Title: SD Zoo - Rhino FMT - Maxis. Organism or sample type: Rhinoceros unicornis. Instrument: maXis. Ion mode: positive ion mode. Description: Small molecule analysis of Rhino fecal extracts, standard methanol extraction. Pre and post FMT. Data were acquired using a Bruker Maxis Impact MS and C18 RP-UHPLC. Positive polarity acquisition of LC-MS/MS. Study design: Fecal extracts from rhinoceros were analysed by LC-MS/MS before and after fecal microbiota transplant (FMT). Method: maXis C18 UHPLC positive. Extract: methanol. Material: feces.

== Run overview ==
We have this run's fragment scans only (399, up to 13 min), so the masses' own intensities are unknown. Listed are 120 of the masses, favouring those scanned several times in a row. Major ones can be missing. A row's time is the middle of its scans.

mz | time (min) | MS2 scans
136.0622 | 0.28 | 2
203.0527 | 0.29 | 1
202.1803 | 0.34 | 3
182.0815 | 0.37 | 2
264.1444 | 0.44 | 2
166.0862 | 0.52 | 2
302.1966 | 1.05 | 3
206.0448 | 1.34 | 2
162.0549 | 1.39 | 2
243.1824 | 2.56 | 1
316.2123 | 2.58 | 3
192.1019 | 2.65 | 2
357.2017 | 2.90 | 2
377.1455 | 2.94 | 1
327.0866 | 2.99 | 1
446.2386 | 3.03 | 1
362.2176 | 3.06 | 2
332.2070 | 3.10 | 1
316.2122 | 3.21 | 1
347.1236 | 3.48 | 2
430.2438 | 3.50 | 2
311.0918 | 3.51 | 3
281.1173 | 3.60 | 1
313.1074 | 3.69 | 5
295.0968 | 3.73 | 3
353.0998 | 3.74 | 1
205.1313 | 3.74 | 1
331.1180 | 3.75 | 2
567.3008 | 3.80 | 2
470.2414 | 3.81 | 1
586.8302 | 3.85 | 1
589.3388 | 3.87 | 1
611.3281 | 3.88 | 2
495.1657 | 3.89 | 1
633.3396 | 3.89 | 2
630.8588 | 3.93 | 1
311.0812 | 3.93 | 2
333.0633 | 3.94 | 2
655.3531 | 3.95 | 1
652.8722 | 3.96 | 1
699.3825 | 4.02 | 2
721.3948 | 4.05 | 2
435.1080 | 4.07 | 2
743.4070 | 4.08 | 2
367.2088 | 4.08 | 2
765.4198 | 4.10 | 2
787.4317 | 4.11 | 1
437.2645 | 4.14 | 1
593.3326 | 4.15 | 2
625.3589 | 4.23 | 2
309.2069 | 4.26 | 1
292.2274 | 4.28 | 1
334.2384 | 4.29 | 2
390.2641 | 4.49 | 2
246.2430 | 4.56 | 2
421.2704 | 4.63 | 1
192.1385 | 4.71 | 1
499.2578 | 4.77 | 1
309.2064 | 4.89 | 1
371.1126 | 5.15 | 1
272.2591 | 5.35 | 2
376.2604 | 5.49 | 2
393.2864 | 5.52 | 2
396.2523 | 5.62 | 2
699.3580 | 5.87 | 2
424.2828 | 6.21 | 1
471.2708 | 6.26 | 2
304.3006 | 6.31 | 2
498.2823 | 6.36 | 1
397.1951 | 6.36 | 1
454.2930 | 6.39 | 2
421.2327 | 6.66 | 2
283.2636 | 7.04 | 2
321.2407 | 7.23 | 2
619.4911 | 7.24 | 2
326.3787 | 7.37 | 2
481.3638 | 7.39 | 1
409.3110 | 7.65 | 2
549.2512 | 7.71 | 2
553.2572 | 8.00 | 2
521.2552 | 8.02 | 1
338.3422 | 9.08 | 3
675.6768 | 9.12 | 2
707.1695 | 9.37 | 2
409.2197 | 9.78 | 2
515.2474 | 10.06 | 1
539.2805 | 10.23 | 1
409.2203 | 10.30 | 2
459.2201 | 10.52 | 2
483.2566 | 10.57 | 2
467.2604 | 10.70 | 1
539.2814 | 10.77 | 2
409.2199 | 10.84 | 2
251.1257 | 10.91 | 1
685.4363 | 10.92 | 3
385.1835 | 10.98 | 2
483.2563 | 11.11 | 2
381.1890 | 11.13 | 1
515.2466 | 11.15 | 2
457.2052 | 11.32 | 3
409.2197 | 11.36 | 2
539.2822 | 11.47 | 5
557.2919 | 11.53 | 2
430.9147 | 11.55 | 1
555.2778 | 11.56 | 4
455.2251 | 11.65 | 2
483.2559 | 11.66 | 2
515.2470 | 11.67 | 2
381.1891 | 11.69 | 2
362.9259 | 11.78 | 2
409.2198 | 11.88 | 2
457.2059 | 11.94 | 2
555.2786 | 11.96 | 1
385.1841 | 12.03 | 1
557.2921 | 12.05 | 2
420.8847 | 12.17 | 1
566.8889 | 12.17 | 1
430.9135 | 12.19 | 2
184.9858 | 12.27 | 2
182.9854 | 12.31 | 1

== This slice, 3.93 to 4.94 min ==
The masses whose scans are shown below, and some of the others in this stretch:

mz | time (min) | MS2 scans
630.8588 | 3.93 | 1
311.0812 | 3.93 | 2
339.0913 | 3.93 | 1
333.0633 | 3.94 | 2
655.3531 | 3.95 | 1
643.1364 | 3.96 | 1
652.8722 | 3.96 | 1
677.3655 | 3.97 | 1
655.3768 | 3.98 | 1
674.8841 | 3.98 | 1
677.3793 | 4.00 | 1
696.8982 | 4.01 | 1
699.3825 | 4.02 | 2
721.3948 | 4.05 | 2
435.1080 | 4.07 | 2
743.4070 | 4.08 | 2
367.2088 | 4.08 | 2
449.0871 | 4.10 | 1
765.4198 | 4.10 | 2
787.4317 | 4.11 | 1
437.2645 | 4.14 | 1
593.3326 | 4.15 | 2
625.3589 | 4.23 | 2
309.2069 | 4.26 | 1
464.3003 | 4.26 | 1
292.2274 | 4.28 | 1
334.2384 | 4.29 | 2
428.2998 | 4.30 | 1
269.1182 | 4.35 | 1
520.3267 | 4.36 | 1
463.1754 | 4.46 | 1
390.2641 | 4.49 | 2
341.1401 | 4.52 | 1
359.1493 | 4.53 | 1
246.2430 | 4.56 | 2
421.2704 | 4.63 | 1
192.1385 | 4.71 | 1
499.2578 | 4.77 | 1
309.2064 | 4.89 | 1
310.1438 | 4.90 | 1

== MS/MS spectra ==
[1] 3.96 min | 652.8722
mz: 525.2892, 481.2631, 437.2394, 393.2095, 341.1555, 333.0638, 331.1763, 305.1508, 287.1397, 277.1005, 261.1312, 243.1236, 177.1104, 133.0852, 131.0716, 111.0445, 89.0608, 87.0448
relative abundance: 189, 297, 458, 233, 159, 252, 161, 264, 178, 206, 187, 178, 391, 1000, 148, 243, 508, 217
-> Low-mass fragments fit 111.0445 C6H7O2+, 87.0448 C4H7O2+.

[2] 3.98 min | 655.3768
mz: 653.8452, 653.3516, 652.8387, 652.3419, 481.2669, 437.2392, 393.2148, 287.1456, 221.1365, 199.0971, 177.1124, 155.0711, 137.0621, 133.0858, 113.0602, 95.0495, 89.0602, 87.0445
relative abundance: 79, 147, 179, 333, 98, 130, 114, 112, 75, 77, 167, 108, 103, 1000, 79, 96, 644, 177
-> Low-mass fragments fit 155.0711 C8H11O3+, 113.0602 C6H9O2+, 95.0495 C6H7O+, 89.0602 C4H9O2+, 87.0445 C4H7O2+. Often a marker: 89.0602 (polyethylene glycol unit); isomers are possible.

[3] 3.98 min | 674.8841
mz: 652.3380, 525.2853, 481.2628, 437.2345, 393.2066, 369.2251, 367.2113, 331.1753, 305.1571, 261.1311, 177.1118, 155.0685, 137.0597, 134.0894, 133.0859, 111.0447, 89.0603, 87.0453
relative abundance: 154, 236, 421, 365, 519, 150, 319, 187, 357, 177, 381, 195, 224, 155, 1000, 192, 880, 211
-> Low-mass fragments fit 111.0447 C6H7O2+, 89.0603 C4H9O2+. Often a marker: 89.0603 (polyethylene glycol unit); isomers are possible.

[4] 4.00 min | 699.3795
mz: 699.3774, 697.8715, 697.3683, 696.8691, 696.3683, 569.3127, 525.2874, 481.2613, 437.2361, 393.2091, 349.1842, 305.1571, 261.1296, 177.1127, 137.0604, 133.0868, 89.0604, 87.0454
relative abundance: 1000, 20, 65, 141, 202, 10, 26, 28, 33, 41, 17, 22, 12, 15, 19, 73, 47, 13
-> Low-mass fragments fit 133.0868 C6H13O3+, 89.0604 C4H9O2+. Often a marker: 133.0868 (polyethylene glycol unit), 89.0604 (polyethylene glycol unit); isomers are possible.

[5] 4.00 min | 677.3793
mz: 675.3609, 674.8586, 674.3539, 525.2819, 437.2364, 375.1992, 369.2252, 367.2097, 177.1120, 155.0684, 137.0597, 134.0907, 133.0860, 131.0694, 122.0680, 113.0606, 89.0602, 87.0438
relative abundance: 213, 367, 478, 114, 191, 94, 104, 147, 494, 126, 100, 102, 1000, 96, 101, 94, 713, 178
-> Low-mass fragments fit 113.0606 C6H9O2+, 89.0602 C4H9O2+, 87.0438 C4H7O2+. Often a marker: 89.0602 (polyethylene glycol unit); isomers are possible.

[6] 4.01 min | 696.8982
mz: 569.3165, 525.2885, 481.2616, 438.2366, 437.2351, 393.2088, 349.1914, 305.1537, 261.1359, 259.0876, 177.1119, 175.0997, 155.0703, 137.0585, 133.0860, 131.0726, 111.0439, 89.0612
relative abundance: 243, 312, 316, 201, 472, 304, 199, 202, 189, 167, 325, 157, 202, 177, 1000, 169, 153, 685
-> Not annotated.

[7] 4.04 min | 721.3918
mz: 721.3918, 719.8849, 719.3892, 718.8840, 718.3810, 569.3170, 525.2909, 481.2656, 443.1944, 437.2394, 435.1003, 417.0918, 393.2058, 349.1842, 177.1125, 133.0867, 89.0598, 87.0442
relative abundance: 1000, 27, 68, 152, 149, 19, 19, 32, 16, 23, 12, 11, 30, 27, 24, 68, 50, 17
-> Low-mass fragments fit 133.0867 C6H13O3+, 89.0598 C4H9O2+, 87.0442 C4H7O2+. Often a marker: 133.0867 (polyethylene glycol unit), 89.0598 (polyethylene glycol unit); isomers are possible.

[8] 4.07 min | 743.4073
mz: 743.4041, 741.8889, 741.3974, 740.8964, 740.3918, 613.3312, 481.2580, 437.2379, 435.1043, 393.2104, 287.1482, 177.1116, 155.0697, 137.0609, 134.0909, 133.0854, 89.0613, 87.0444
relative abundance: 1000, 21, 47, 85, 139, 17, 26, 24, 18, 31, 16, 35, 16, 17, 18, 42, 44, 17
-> Low-mass fragments fit 87.0444 C4H7O2+.

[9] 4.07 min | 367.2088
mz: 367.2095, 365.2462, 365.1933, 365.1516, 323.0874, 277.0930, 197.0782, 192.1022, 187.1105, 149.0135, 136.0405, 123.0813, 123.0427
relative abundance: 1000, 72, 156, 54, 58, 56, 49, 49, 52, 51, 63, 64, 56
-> Tentative composition C18H32NaO6+. This scan alone may not settle the call.

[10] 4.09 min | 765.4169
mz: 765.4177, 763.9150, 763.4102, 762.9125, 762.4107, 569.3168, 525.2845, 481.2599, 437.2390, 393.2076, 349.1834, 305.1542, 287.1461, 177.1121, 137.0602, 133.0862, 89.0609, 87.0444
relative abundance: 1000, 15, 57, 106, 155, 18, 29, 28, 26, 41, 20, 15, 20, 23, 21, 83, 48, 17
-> Low-mass fragments fit 133.0862 C6H13O3+, 87.0444 C4H7O2+. Often a marker: 133.0862 (polyethylene glycol unit); isomers are possible.

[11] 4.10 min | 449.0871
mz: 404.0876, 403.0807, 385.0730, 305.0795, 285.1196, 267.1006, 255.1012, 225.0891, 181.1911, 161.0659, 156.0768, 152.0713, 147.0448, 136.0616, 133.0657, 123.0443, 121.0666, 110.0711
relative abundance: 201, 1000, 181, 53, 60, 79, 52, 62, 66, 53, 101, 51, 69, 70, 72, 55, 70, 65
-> Likely formula C24H16O9 ([M+H]+, ion C24H17O9+). This scan alone may not settle the call. Estimated probability 0.91.
Candidates for C24H16O9 [M+H]+, with the chance of each: CC(C(=O)O)c1c(O)cc2c(c1C(=O)O)C1(OC(=O)c3ccccc31)c1ccc(O)cc1O2: 4%; 11-O-Demethyl-6-deoxypradinone I, Cc1cc2c(c(O)c1C(=O)O)-c1c(cc3c(c1O)C(=O)c1cc(O)cc(O)c1C3=O)CC2O: 3%; CC(C(=O)O)c1ccc2c(c1C(=O)O)C(=O)OC21c2ccc(O)cc2Oc2cc(O)ccc21: 3%; other: 90%
Peaks: 133.0657 = C9H9O+; 147.0448 = C9H7O2+; 385.0730 = C23H13O6+ (loss of CH2O2 + H2O); 403.0807 = C23H15O7+ (loss of CH2O2)

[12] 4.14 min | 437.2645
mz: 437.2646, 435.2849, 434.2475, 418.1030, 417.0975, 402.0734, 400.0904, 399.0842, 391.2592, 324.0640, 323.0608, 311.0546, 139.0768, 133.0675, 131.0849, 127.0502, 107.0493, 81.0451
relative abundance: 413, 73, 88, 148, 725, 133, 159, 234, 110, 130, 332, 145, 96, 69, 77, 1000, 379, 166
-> Tentative composition C23H37N2O6+. This scan alone may not settle the call.

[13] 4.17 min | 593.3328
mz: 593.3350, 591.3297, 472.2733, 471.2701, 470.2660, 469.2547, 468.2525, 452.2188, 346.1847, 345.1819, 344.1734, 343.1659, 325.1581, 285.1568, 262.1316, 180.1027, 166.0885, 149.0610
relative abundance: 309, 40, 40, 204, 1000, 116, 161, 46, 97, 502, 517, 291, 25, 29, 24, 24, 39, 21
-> Likely formula C33H44N4O6 ([M+H]+, ion C33H45N4O6+). Estimated probability 0.99. Likely class: Tetrapyrroles and derivatives.
Candidates for C33H44N4O6 [M+H]+, with the chance of each: Urobilinogen, CCC1=C(C)C(Cc2[nH]c(Cc3[nH]c(CC4NC(=O)C(C)=C4CC)c(C)c3CCC(=O)O)c(CCC(=O)O)c2C)NC1=O: 49%; CCC1=C(C)C(Cc2[nH]c(Cc3[nH]c(CC4NC(=O)C(CC)=C4C)c(C)c3CCC(=O)O)c(CCC(=O)O)c2C)NC1=O: 3%; CCC=C(C)C(Cc1[nH]c(C=C2N=C(CC3NC(=O)C(C)=C3CC)C(C)=C2CCC(=O)O)c(CCC(=O)O)c1C)NC=O: 3%; other: 45%
Peaks: 343.1659 = C19H23N2O4+; 344.1734 = C19H24N2O4+•; 345.1819 = C19H25N2O4+; 452.2188 = C25H30N3O5+ (loss of C8H15NO); 470.2660 = C26H36N3O5+ (loss of C7H9NO)

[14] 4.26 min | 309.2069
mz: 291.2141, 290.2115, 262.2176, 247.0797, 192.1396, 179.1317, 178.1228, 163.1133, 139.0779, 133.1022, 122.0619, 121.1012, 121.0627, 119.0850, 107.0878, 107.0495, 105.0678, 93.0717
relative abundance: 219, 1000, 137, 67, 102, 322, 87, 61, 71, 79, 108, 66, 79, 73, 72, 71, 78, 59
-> Tentative composition C18H29O4+. This scan alone may not settle the call. Much of the strong signal is not assigned to this ion.

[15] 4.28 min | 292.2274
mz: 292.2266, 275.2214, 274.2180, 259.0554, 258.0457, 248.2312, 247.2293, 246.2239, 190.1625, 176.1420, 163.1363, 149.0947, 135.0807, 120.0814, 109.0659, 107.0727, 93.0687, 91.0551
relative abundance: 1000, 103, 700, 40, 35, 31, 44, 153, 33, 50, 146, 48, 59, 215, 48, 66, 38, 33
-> Likely formula C18H29NO2 ([M+H]+, ion C18H30NO2+). Estimated probability 0.96.
Peaks: 91.0551 = C7H7+; 109.0659 = C7H9O+ (loss of C11H21NO); 120.0814 = C8H10N+ (loss of C10H20O2); 135.0807 = C9H11O+ (loss of C9H19NO); 163.1363 = C11H17N+•; 274.2180 = C18H28NO+ (loss of H2O); 292.2266 = precursor

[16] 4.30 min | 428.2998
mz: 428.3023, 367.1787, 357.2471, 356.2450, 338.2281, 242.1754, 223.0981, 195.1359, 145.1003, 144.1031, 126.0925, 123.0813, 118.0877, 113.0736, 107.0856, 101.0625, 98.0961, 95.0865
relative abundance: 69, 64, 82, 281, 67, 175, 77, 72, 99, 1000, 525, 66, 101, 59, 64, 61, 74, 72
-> The ion is C23H42NO6+. This scan alone may not settle the call. Estimated probability 0.96.
Peaks: 95.0865 = C7H11+; 98.0961 = C6H12N+; 107.0856 = C8H11+; 123.0813 = C8H11O+; 126.0925 = C7H12NO+; 144.1031 = C7H14NO2+; 223.0981 = C12H15O4+; 242.1754 = C13H24NO3+ (loss of C10H18O3); 356.2450 = C19H34NO5+ (loss of C4H8O); 428.3023 = precursor

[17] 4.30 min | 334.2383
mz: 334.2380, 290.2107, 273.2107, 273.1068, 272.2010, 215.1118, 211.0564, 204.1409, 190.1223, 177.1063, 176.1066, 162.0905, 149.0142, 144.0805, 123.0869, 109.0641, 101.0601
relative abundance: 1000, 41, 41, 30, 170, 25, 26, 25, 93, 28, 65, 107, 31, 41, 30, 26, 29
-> Likely formula C20H31NO3 ([M+H]+, ion C20H32NO3+). Estimated probability 0.81.
Peaks: 101.0601 = C5H9O2+; 109.0641 = C7H9O+; 144.0805 = C10H10N+ (loss of C10H22O3); 176.1066 = C11H14NO+ (loss of C9H18O2); 190.1223 = C12H16NO+ (loss of C8H16O2); 272.2010 = C18H26NO+ (loss of C2H6O2); 273.2107 = C18H27NO+•; 290.2107 = C18H28NO2+ (loss of C2H4O); 334.2380 = precursor

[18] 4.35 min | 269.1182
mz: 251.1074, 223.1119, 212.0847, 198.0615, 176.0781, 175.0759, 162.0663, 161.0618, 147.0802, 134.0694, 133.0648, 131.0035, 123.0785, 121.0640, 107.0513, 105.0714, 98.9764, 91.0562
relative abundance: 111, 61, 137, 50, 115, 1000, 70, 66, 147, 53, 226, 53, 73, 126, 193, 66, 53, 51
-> Tentative composition C17H17O3+. This scan alone may not settle the call. Estimated probability 0.69.
Peaks: 133.0648 = C9H9O+ (loss of C8H8O2); 147.0802 = C10H11O+ (loss of C7H6O2); 175.0759 = C11H11O2+ (loss of C6H6O); 212.0847 = C14H12O2+•; 223.1119 = C16H15O+ (loss of CH2O2); 251.1074 = C17H15O2+ (loss of H2O)

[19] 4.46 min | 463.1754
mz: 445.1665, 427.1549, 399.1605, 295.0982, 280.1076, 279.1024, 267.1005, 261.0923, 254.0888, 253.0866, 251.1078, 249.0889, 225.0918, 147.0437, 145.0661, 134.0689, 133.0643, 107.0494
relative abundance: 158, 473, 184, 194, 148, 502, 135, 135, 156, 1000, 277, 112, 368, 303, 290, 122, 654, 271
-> The ion is C27H27O7+. Estimated probability 0.95.
Peaks: 107.0494 = C7H7O+; 133.0643 = C9H9O+; 145.0661 = C10H9O+; 147.0437 = C9H7O2+; 225.0918 = C15H13O2+; 251.1078 = C17H15O2+; 253.0866 = C16H13O3+; 261.0923 = C18H13O2+; 279.1024 = C18H15O3+ (loss of C9H12O4); 295.0982 = C18H15O4+ (loss of C9H12O3); 399.1605 = C26H23O4+ (loss of CH2O2 + H2O); 427.1549 = C27H23O5+ (loss of 2 H2O); 445.1665 = C27H25O6+ (loss of H2O)

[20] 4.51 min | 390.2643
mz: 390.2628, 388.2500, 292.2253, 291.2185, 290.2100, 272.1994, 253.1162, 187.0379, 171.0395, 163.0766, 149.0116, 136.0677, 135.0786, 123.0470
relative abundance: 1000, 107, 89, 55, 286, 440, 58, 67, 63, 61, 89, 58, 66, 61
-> Tentative composition C23H36NO4+.

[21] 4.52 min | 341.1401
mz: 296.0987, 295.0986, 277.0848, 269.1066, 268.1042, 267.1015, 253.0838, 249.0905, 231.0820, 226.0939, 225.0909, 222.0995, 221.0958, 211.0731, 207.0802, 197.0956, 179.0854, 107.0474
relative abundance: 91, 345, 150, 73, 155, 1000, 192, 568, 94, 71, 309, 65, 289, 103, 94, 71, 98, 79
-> Likely formula C20H20O5 ([M+H]+, ion C20H21O5+). Estimated probability 0.83.
Peaks: 179.0854 = C14H11+ (loss of C6H10O5); 197.0956 = C14H13O+ (loss of C6H8O4); 207.0802 = C15H11O+ (loss of C5H10O4); 221.0958 = C16H13O+ (loss of C4H8O4); 225.0909 = C15H13O2+ (loss of C5H8O3); 231.0820 = C17H11O+; 249.0905 = C17H13O2+ (loss of C3H8O3); 267.1015 = C17H15O3+ (loss of C3H6O2); 295.0986 = C18H15O4+ (loss of C2H6O)

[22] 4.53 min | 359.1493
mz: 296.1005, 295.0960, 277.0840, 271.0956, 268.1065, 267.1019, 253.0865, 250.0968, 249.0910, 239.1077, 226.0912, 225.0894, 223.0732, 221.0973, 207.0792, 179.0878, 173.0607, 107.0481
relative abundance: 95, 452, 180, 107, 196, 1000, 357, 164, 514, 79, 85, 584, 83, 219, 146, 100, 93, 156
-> Tentative composition C20H23O6+. This ion alone may not settle the call. Estimated probability 0.85.
Peaks: 173.0607 = C11H9O2+ (loss of C9H14O4); 221.0973 = C16H13O+ (loss of C4H10O5); 239.1077 = C16H15O2+ (loss of C4H8O4); 249.0910 = C17H13O2+; 253.0865 = C16H13O3+ (loss of C4H10O3); 267.1019 = C17H15O3+ (loss of C3H8O3); 295.0960 = C18H15O4+

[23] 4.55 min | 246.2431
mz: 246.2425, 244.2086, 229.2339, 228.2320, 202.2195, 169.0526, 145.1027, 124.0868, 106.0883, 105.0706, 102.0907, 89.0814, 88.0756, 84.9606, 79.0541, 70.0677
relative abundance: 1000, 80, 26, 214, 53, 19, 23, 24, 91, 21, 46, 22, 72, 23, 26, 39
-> The ion is C14H32NO2+. This scan alone may not settle the call.

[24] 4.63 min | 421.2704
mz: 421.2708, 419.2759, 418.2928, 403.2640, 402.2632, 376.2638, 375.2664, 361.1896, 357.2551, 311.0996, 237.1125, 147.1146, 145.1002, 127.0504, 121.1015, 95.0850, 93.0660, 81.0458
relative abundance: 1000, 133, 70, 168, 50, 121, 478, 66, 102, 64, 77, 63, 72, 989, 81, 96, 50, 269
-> The ion is C23H37N2O5+. This scan alone may not settle the call. Estimated probability 0.93.
Peaks: 81.0458 = C4H5N2+; 93.0660 = C2H9N2O2+; 95.0850 = C7H11+; 121.1015 = C9H13+; 127.0504 = C5H7N2O2+; 357.2551 = C22H33N2O2+ (loss of CH2O2 + H2O); 375.2664 = C22H35N2O3+ (loss of CH2O2); 421.2708 = precursor

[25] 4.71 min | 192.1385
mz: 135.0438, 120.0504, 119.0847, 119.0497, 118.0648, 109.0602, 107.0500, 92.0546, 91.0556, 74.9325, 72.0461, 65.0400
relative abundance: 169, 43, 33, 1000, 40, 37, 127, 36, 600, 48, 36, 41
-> The ion is C12H18NO+. Estimated probability 0.98. Likely class: Benzene and substituted derivatives. This scan alone may not settle the call.
Peaks: 107.0500 = C7H7O+ (loss of C5H11N); 118.0648 = C8H8N+ (loss of C4H10O); 119.0497 = C8H7O+ (loss of C4H11N)

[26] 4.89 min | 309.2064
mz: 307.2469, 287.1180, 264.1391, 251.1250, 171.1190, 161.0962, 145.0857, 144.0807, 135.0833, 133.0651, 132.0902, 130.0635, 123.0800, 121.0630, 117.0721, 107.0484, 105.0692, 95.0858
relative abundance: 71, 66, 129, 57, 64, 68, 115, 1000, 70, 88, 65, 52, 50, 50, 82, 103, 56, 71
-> Tentative composition C18H29O4+. This scan alone may not settle the call. Much of the strong signal is not assigned to this ion.

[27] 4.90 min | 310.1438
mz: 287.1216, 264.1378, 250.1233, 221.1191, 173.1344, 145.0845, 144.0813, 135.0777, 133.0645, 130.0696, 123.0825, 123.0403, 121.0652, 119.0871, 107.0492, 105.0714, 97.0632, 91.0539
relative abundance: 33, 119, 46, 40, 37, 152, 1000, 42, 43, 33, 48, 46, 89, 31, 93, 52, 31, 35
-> Candidate ion formulas, none certain: C11H24N3O5S+ 0.18. Neutral losses: CH2O2 to 264.1378. Low-mass fragments fit 144.0813 C10H10N+, 121.0652 C8H9O+.

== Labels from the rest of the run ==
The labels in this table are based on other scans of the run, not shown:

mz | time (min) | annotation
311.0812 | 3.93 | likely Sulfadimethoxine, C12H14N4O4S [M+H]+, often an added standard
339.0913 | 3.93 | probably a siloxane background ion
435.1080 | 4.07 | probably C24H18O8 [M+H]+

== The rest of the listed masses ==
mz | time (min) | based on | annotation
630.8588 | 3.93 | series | likely a PEG-type polymer or detergent, one of a series 44.026 Da apart in neutral mass
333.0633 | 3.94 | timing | probably [M+Na]+ of the molecule that gives 311.0812 (likely Sulfadimethoxine), often an added standard
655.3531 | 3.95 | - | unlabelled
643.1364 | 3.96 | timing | probably [2M+Na]+ of the molecule that gives 311.0812 (likely Sulfadimethoxine), often an added standard
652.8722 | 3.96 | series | likely a PEG-type polymer or detergent, one of a series 44.026 Da apart in neutral mass
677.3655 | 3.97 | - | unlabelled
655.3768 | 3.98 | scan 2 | unlabelled
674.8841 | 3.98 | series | likely a PEG-type polymer or detergent, one of a series 44.026 Da apart in neutral mass
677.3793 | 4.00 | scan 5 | unlabelled
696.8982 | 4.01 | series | likely a PEG-type polymer or detergent, one of a series 44.026 Da apart in neutral mass
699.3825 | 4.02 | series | likely a PEG-type polymer or detergent, one of a series 44.026 Da apart in neutral mass
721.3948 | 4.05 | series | likely a PEG-type polymer or detergent, one of a series 44.026 Da apart in neutral mass
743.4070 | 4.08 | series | likely a PEG-type polymer or detergent, one of a series 44.026 Da apart in neutral mass
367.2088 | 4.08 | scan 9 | tentatively C18H32NaO6+
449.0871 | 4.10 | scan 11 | probably C24H16O9 [M+H]+
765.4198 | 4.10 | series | likely a PEG-type polymer or detergent, one of a series 44.026 Da apart in neutral mass
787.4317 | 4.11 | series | likely a PEG-type polymer or detergent, one of a series 44.026 Da apart in neutral mass
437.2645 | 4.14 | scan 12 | tentatively C23H37N2O6+
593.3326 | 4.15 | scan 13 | probably C33H44N4O6 [M+H]+
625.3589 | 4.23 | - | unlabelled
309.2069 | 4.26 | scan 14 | tentatively C18H29O4+ (the spectrum may be mixed)
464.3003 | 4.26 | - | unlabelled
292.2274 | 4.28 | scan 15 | probably C18H29NO2 [M+H]+
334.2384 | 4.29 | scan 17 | probably C20H31NO3 [M+H]+
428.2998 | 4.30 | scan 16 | probably C23H42NO6+
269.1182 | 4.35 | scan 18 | tentatively C17H17O3+
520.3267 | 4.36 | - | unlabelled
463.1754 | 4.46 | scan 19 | C27H27O7+
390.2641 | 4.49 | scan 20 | tentatively C23H36NO4+
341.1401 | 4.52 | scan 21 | probably C20H20O5 [M+H]+
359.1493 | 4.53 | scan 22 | tentatively C20H23O6+
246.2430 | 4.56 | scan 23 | probably C14H32NO2+
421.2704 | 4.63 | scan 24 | probably C23H37N2O5+
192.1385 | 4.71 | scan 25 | probably C12H18NO+
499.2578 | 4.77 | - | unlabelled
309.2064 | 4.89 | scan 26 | tentatively C18H29O4+ (the spectrum may be mixed)
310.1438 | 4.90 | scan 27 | unlabelled

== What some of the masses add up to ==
- At 3.93 min, 3 masses probably come from one molecule, likely Sulfadimethoxine (C12H14N4O4S), often an added standard: 311.0812 [M+H]+, 333.0633 [M+Na]+ and 643.1364 [2M+Na]+.